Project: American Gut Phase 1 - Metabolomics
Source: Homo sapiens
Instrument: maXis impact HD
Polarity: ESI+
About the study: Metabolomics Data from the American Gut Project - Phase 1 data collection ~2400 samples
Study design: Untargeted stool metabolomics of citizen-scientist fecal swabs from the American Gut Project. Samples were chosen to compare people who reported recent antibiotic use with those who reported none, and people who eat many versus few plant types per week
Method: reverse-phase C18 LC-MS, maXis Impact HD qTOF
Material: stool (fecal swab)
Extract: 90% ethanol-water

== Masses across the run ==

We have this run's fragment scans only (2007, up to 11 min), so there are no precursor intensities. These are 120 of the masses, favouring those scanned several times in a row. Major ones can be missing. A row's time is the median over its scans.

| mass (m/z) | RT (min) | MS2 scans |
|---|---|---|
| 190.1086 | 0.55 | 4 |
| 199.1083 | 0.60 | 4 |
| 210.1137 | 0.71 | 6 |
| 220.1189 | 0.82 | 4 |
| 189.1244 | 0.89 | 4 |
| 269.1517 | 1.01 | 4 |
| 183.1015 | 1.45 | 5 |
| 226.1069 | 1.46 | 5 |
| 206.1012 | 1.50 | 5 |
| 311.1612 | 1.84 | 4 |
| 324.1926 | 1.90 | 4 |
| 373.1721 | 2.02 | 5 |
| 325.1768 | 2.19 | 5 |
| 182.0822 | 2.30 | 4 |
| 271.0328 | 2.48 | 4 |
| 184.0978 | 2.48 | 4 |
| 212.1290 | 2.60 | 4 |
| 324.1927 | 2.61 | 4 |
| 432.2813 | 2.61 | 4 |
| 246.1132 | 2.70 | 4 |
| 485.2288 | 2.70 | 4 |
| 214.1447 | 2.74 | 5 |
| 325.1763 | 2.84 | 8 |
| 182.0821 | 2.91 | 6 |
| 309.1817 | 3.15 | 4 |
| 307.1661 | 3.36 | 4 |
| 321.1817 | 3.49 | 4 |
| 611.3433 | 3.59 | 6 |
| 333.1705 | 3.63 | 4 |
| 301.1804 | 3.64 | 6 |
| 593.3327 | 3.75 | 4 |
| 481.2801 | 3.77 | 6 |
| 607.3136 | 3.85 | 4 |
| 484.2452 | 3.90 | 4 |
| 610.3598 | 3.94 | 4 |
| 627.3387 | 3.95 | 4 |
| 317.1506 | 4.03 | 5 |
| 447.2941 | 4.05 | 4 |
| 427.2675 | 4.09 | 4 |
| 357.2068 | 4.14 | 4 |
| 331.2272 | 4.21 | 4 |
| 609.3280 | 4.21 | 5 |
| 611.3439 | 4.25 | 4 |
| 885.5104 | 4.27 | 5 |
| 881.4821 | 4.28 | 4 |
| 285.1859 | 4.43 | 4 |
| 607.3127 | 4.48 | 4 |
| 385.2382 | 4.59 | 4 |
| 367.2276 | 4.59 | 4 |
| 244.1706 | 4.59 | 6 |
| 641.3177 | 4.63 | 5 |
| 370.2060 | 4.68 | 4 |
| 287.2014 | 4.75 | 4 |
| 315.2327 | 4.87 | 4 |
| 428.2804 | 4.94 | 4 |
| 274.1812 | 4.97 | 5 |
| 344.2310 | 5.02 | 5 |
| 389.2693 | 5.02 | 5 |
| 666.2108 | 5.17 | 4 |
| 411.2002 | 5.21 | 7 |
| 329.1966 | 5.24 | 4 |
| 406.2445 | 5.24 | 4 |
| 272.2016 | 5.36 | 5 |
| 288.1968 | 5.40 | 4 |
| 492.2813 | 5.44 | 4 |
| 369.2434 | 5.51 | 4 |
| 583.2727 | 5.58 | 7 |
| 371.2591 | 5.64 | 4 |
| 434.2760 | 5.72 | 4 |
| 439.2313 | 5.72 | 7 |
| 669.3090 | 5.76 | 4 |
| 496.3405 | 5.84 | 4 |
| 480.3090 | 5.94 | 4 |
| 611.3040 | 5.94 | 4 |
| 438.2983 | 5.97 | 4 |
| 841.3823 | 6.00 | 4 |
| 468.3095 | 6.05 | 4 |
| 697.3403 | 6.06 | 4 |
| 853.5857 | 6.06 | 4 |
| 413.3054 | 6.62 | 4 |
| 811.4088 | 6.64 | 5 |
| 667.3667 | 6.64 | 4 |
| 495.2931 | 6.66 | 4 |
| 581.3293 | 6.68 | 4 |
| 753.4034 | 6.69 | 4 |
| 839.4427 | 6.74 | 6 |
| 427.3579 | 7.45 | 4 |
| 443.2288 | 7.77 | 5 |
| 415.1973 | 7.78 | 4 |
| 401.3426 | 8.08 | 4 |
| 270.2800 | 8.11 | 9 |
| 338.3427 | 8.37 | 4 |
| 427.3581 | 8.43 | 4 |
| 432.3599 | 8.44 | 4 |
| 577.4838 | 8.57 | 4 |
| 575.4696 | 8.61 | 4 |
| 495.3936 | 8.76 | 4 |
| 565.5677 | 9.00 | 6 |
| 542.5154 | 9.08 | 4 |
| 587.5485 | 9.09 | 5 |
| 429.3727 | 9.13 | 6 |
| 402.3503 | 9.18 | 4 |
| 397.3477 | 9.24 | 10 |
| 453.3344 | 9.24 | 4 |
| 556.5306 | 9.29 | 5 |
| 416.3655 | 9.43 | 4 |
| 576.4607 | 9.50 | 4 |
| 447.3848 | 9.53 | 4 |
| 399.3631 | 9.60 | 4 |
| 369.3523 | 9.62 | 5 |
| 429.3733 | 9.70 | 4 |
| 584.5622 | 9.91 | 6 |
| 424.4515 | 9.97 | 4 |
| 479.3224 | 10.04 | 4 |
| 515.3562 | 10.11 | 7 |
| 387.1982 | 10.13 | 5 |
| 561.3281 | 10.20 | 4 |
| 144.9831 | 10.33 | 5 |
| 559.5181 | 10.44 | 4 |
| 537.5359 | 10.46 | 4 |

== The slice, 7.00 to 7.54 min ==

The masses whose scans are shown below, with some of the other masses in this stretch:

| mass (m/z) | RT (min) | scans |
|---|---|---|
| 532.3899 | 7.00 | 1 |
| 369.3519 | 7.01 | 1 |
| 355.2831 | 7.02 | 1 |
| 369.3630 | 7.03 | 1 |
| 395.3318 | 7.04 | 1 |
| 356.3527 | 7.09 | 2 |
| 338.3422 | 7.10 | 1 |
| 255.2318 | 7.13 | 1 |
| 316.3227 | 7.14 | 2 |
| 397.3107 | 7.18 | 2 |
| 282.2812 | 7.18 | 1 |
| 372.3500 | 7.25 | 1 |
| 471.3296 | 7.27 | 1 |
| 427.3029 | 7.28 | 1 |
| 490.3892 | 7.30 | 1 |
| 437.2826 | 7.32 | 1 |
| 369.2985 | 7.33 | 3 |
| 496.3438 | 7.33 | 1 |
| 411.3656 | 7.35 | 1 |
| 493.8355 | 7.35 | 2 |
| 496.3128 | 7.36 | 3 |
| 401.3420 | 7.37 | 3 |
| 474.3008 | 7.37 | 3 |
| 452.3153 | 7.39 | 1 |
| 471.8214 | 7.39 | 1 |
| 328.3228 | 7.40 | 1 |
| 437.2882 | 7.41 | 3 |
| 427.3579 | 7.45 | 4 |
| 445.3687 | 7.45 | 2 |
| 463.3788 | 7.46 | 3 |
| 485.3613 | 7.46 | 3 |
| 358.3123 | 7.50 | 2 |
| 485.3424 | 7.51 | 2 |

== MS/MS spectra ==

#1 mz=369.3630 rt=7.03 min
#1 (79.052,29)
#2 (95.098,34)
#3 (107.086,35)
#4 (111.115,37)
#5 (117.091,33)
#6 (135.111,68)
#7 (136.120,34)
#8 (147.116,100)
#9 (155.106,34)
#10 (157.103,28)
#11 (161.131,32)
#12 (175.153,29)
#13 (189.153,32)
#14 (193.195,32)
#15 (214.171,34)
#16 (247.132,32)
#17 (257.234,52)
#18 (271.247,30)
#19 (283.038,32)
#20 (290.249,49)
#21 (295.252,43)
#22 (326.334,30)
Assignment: Fragments with one fitting formula: 107.086 C8H11+.

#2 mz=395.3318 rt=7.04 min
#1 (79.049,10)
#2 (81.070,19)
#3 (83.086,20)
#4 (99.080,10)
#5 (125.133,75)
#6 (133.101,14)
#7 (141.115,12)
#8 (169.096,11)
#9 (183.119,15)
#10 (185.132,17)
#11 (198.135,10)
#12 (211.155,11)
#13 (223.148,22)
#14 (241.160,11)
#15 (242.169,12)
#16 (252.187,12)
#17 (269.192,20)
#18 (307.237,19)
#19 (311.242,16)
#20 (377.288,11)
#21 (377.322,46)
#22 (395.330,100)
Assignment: Losses from the precursor: H2O to 377.322. Candidate ion formulas, none certain: C28H43O+, score 0.91. Under C28H43O+: fragments: 377.322 C28H41+, 269.192 C19H25O+, 241.160 C17H21O+, 183.119 C14H15+, 125.133 C9H17+, 99.080 C6H11O+, 83.086 C6H11+, 81.070 C6H9+.

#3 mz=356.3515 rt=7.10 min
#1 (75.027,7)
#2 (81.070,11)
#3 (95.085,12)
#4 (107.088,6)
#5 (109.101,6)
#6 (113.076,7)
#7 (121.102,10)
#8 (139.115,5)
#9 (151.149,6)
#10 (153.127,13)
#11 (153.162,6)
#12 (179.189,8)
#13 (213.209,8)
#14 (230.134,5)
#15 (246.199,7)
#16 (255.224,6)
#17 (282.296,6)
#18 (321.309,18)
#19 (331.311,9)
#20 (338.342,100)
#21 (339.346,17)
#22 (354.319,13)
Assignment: Tentative composition C22H46NO2+.

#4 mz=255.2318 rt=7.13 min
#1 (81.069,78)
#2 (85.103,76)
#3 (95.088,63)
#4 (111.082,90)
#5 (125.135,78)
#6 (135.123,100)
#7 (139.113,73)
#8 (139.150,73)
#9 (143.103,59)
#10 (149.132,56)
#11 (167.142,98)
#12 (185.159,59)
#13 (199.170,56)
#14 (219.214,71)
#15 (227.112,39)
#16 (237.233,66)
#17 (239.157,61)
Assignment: Tentative composition C16H31O2+. Some main peaks are unassigned, so the spectrum may be mixed.

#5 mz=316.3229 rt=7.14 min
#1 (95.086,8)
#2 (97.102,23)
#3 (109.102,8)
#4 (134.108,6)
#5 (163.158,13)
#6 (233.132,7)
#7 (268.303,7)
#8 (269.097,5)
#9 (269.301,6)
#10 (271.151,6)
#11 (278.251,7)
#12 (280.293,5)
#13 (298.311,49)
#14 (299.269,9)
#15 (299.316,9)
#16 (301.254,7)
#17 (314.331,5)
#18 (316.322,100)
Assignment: Tentative composition C19H42NO2+. A better scan would help confirm this.

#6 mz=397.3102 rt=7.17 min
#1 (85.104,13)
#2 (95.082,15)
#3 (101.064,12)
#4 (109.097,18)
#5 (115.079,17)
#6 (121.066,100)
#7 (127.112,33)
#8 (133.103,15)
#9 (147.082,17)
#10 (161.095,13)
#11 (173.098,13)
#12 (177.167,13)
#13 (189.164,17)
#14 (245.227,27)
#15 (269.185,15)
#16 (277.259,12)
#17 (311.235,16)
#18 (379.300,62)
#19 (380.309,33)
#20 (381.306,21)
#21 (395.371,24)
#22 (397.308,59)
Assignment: Losses from the precursor: H2O to 379.300. Candidate ion formulas, none certain: C27H41O2+, score 0.95. Under C27H41O2+: assigned product ions: 379.300 C27H39O+, 245.227 C18H29+, 189.164 C14H21+, 147.082 C10H11O+, 127.112 C8H15O+, 121.066 C8H9O+.

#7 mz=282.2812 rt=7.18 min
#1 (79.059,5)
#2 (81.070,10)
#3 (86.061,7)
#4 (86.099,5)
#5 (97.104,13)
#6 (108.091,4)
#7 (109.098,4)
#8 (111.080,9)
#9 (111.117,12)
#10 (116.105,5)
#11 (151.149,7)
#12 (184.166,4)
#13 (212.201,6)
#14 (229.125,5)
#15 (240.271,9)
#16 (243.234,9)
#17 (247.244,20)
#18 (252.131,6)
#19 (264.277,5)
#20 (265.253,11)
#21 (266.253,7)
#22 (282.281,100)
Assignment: Ion formula C18H36NO+; adduct and structure open. A better scan would help confirm this.

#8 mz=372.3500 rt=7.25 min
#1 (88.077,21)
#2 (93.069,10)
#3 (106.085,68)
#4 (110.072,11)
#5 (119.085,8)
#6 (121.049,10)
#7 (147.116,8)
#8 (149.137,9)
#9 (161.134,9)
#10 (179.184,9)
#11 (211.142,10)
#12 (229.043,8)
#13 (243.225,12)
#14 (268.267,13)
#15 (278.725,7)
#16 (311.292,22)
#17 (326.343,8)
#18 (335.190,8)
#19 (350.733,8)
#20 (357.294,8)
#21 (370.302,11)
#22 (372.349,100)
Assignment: Ion formula C22H46NO3+; adduct and structure open. A better scan would help confirm this.

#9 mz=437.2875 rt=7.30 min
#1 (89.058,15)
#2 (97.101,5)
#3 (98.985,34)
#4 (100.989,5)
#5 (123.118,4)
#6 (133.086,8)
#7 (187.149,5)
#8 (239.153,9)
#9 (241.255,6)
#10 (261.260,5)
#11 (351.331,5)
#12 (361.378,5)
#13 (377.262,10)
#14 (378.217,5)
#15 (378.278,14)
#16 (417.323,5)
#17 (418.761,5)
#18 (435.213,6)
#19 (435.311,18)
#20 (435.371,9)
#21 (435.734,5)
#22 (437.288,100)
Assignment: Tentative composition C23H42NaO6+. A better scan would help confirm this.

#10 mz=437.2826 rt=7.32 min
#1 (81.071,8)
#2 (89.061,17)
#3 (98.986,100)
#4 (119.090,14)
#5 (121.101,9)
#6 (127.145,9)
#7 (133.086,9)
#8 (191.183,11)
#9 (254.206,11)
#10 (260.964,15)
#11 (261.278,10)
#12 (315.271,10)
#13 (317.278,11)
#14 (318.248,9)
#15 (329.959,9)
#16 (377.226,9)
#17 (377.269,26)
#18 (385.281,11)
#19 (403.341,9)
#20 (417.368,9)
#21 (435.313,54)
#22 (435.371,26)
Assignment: Fragments with one fitting formula: 89.061 C4H9O2+, 81.071 C6H9+. Possible markers: 89.061 (polyethylene glycol unit).

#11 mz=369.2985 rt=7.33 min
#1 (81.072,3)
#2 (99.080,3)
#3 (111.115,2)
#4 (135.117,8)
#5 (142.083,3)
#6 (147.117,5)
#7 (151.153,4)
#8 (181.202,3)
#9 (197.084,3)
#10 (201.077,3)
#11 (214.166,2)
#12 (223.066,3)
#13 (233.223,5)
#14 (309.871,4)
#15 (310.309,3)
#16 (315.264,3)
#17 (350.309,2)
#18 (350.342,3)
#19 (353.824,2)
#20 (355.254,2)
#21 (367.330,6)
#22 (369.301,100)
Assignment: Tentative composition C22H41O4+. A better scan would help confirm this.

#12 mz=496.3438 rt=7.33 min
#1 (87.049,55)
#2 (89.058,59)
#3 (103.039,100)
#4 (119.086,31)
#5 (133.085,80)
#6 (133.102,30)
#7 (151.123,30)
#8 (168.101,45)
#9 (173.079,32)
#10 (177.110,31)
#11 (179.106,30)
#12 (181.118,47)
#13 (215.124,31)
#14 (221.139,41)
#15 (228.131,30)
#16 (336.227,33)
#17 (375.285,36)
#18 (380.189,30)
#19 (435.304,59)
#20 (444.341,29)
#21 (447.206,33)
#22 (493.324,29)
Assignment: Fragments with one fitting formula: 133.102 C10H13+, 119.086 C9H11+, 103.039 C4H7O3+.

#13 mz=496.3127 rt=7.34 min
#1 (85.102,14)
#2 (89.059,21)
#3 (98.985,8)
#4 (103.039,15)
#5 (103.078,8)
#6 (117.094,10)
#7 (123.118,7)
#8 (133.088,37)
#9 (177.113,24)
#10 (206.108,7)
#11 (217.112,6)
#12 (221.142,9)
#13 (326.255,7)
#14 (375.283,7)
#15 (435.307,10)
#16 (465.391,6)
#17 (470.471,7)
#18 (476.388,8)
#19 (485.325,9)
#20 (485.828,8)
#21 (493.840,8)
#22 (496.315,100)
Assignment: Fragments with one fitting formula: 123.118 C9H15+, 103.039 C4H7O3+, 89.059 C4H9O2+, 85.102 C6H13+. Possible markers: 89.059 (polyethylene glycol unit).

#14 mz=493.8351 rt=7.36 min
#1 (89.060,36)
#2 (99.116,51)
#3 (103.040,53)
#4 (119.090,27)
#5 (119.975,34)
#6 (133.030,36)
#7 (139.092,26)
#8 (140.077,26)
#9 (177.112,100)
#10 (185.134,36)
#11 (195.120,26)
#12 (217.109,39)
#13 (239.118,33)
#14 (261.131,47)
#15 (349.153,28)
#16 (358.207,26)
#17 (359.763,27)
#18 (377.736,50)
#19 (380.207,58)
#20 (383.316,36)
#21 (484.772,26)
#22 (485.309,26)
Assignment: Fragments with one fitting formula: 103.040 C4H7O3+, 89.060 C4H9O2+. Possible markers: 89.060 (polyethylene glycol unit).

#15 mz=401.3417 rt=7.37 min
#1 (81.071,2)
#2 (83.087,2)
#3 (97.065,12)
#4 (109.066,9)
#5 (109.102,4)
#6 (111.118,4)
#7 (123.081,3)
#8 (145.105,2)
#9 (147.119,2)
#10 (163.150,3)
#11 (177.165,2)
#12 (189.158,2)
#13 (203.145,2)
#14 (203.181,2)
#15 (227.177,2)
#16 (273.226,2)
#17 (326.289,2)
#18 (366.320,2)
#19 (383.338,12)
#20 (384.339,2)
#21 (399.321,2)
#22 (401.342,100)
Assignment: Ion formula C27H45O2+; adduct and structure open.

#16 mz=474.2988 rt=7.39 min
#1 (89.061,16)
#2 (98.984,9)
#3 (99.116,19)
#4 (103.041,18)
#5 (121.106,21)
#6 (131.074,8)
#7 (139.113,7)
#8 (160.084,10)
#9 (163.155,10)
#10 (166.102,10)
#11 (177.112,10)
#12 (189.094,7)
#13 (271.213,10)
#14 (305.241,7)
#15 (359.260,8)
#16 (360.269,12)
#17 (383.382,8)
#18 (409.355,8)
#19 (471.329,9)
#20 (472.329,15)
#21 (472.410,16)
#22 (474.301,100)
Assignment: Ion formula C29H41NNaO3+; adduct and structure open. Another ion of the same compound would help confirm this.

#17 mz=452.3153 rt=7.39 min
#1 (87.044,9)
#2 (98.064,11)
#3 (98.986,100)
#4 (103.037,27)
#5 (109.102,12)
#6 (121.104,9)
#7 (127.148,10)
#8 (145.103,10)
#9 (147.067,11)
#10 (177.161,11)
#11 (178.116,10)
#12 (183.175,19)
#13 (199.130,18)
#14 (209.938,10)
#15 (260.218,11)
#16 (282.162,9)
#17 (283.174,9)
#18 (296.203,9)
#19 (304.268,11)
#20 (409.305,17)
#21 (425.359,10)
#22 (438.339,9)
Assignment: Tentative composition C29H42NO3+. A better scan would help confirm this. Some main peaks are unassigned, so the spectrum may be mixed.

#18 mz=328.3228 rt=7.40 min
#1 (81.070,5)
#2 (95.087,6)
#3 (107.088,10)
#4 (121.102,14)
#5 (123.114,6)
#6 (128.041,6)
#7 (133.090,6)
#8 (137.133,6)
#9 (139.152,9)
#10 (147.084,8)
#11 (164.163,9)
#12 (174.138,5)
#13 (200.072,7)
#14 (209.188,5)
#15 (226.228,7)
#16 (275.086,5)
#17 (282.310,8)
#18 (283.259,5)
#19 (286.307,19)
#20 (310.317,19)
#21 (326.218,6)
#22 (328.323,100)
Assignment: Ion formula C20H42NO2+; adduct and structure open. A better scan would help confirm this.

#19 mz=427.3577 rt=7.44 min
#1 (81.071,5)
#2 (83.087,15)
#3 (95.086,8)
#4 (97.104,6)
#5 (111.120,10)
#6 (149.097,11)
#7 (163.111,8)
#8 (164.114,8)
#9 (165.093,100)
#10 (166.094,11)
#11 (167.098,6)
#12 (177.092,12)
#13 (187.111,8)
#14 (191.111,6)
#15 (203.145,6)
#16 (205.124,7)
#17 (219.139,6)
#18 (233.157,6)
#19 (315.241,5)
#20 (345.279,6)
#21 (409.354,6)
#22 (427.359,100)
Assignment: Ion C29H47O2+, likely [M+H]+ of C29H46O2; structure open.

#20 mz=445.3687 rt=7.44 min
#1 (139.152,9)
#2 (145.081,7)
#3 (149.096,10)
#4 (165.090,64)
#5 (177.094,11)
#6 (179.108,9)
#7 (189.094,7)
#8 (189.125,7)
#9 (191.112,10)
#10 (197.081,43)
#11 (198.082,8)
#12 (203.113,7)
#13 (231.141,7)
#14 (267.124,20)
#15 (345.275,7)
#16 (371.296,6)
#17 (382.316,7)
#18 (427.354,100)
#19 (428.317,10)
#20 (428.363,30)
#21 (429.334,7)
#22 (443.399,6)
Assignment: Tentative composition C29H49O3+.

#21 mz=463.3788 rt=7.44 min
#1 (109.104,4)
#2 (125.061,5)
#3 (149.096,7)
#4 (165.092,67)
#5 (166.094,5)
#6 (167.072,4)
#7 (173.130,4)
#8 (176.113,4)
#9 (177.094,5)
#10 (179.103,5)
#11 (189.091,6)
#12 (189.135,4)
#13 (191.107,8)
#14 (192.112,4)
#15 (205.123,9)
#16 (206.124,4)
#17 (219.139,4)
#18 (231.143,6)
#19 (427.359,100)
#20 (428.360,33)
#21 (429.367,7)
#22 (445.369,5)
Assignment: Ion formula C29H51O4+; adduct and structure open. A better scan would help confirm this. Estimated probability 0.96.
Peaks:
m/z 125.061 C7H9O2+
m/z 165.092 C10H13O2+
m/z 189.091 C12H13O2+
m/z 205.123 C13H17O2+
m/z 427.359 C29H47O2+ loss of 2 H2O
m/z 445.369 C29H49O3+ loss of H2O

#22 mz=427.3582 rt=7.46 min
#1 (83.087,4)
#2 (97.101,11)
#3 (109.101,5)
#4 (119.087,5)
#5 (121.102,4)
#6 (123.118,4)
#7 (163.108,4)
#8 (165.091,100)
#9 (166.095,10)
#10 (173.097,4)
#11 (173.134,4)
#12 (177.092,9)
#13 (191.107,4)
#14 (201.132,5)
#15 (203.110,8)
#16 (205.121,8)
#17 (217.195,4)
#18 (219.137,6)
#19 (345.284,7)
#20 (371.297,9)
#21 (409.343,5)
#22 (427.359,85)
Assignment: Ion C29H47O2+, likely [M+H]+ of C29H46O2; structure open. Estimated probability 0.85. Likely class: Prenol lipids.
Candidates for C29H46O2 [M+H]+, with the chance of each:
CC(C)=CCCC(C)=CCCC(C)CCCC1(C)CCc2c(C)c(O)c(C)c(C)c2O1 31%
C=CC(C(C)CCC=C(C)CCCC(C)C)C1(C)CCc2c(C)c(O)c(C)c(C)c2O1 11%
Cc1c(C)c2c(c(C)c1O)CCC(C)(CCCC(C)CC=CC(C)C=CCC(C)C)O2 11%
not listed 47%
Peaks:
m/z 83.087 C6H11+
m/z 97.101 C7H13+
m/z 121.102 C9H13+
m/z 123.118 C9H15+
m/z 165.091 C10H13O2+
m/z 173.097 C12H13O+
m/z 177.092 C11H13O2+
m/z 191.107 C12H15O2+
m/z 217.195 C16H25+
m/z 371.297 C25H39O2+ loss of C4H8
m/z 427.359 C29H47O2+ (precursor)

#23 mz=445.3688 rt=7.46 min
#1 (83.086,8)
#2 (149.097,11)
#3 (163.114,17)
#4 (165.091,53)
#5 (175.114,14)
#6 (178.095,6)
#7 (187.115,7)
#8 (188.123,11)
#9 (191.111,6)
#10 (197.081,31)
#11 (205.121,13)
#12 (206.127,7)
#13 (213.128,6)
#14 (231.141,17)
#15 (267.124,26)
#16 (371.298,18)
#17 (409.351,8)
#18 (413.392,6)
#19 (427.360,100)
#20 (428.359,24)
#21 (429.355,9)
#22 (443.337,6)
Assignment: Tentative composition C29H49O3+. Estimated probability 0.86.
Peaks:
m/z 83.086 C6H11+
m/z 149.097 C10H13O+
m/z 165.091 C10H13O2+
m/z 213.128 C15H17O+
m/z 371.298 C25H39O2+ loss of C4H10O
m/z 409.351 C29H45O+ loss of 2 H2O
m/z 427.360 C29H47O2+ loss of H2O

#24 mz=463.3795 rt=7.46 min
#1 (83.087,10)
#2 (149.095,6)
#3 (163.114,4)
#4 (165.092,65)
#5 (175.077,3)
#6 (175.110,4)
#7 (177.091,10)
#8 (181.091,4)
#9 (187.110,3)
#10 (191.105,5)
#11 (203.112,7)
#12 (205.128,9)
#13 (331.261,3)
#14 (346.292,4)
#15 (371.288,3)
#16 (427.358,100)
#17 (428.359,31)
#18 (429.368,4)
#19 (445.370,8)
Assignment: Ion formula C29H51O4+; adduct and structure open. A better scan would help confirm this. Estimated probability 0.94.
Candidates for C29H50O4 [M+H]+, with the chance of each:
CC(C)C(C)C(C)CC(C)(O)C1=CCC2C3CC(O)C4(O)CC(O)CCC4(C)C3CCC12C 5%
CC1=C(C)C(=O)C(CCC(C)(O)CCCC(C)CCCC(C)CCCC(C)CO)=C(C)C1=O 5%
not listed 90%
Peaks:
m/z 83.087 C6H11+
m/z 165.092 C10H13O2+
m/z 427.358 C29H47O2+ loss of 2 H2O
m/z 445.370 C29H49O3+ loss of H2O

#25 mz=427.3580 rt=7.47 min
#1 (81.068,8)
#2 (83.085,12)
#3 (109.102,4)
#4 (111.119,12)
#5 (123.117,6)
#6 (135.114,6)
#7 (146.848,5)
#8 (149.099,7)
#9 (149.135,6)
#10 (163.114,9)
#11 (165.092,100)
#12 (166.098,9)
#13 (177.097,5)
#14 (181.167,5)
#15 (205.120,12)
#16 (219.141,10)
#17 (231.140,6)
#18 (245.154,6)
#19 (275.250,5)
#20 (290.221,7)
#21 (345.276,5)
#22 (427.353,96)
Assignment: Candidate ion formulas, none certain: C29H47O2+, score 0.50. Under C29H47O2+: fragment formulas: 245.154 C16H21O2+, 231.140 C15H19O2+, 165.092 C10H13O2+, 163.114 C11H15O+, 123.117 C9H15+, 109.102 C8H13+, 83.085 C6H11+.

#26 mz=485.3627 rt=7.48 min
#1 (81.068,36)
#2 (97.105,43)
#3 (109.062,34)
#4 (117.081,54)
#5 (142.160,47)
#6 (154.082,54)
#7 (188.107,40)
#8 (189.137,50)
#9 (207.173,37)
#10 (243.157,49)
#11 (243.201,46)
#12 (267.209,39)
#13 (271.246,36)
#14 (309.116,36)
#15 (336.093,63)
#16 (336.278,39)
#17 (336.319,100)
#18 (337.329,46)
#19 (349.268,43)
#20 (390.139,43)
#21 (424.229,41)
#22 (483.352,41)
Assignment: Tentative composition C31H49O4+. A better scan would help confirm this.

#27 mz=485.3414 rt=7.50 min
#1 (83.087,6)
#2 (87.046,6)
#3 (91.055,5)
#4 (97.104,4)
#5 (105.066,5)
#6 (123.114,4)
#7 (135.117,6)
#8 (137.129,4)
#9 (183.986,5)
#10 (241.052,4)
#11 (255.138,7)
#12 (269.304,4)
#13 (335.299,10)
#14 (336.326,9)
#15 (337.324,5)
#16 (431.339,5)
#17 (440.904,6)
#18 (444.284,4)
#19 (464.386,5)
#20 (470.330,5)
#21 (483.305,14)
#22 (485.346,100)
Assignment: Fragments with one fitting formula: 135.117 C10H15+, 105.066 C3H9N2O2+, 91.055 C7H7+. Possible markers: 91.055 (benzyl or tropylium).

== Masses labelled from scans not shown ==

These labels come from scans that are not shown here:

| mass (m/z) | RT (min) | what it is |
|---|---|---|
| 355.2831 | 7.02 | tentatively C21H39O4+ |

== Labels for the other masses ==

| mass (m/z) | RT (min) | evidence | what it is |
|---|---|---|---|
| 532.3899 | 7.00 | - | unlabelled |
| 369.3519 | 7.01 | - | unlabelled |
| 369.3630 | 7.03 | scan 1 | unlabelled |
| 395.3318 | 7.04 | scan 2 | unlabelled |
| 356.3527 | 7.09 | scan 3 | tentatively C22H46NO2+ |
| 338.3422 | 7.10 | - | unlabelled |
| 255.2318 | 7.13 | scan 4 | tentatively C16H31O2+ (the spectrum may be mixed) |
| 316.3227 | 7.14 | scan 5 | tentatively C19H42NO2+ |
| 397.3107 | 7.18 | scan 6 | unlabelled |
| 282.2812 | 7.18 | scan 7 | probably C18H36NO+ |
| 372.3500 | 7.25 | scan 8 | probably C22H46NO3+ |
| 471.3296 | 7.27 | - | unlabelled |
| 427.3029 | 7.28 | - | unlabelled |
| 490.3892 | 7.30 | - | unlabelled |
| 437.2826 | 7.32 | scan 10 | unlabelled |
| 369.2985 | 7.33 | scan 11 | tentatively C22H41O4+ |
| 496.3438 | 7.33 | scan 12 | unlabelled |
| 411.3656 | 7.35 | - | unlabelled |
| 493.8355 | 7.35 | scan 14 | unlabelled |
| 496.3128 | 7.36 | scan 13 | unlabelled |
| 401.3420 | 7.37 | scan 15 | probably C27H45O2+ |
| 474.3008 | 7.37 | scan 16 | probably C29H41NNaO3+ |
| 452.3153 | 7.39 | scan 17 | tentatively C29H42NO3+ (the spectrum may be mixed) |
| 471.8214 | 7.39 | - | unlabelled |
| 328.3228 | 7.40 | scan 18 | probably C20H42NO2+ |
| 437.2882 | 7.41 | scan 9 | tentatively C23H42NaO6+ |
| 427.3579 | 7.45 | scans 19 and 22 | probably C29H46O2 [M+H]+ |
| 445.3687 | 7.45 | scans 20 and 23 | tentatively C29H49O3+ |
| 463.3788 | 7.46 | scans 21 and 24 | probably C29H51O4+ |
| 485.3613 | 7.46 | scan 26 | tentatively C31H49O4+ |
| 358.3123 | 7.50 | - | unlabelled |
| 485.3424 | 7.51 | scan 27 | unlabelled |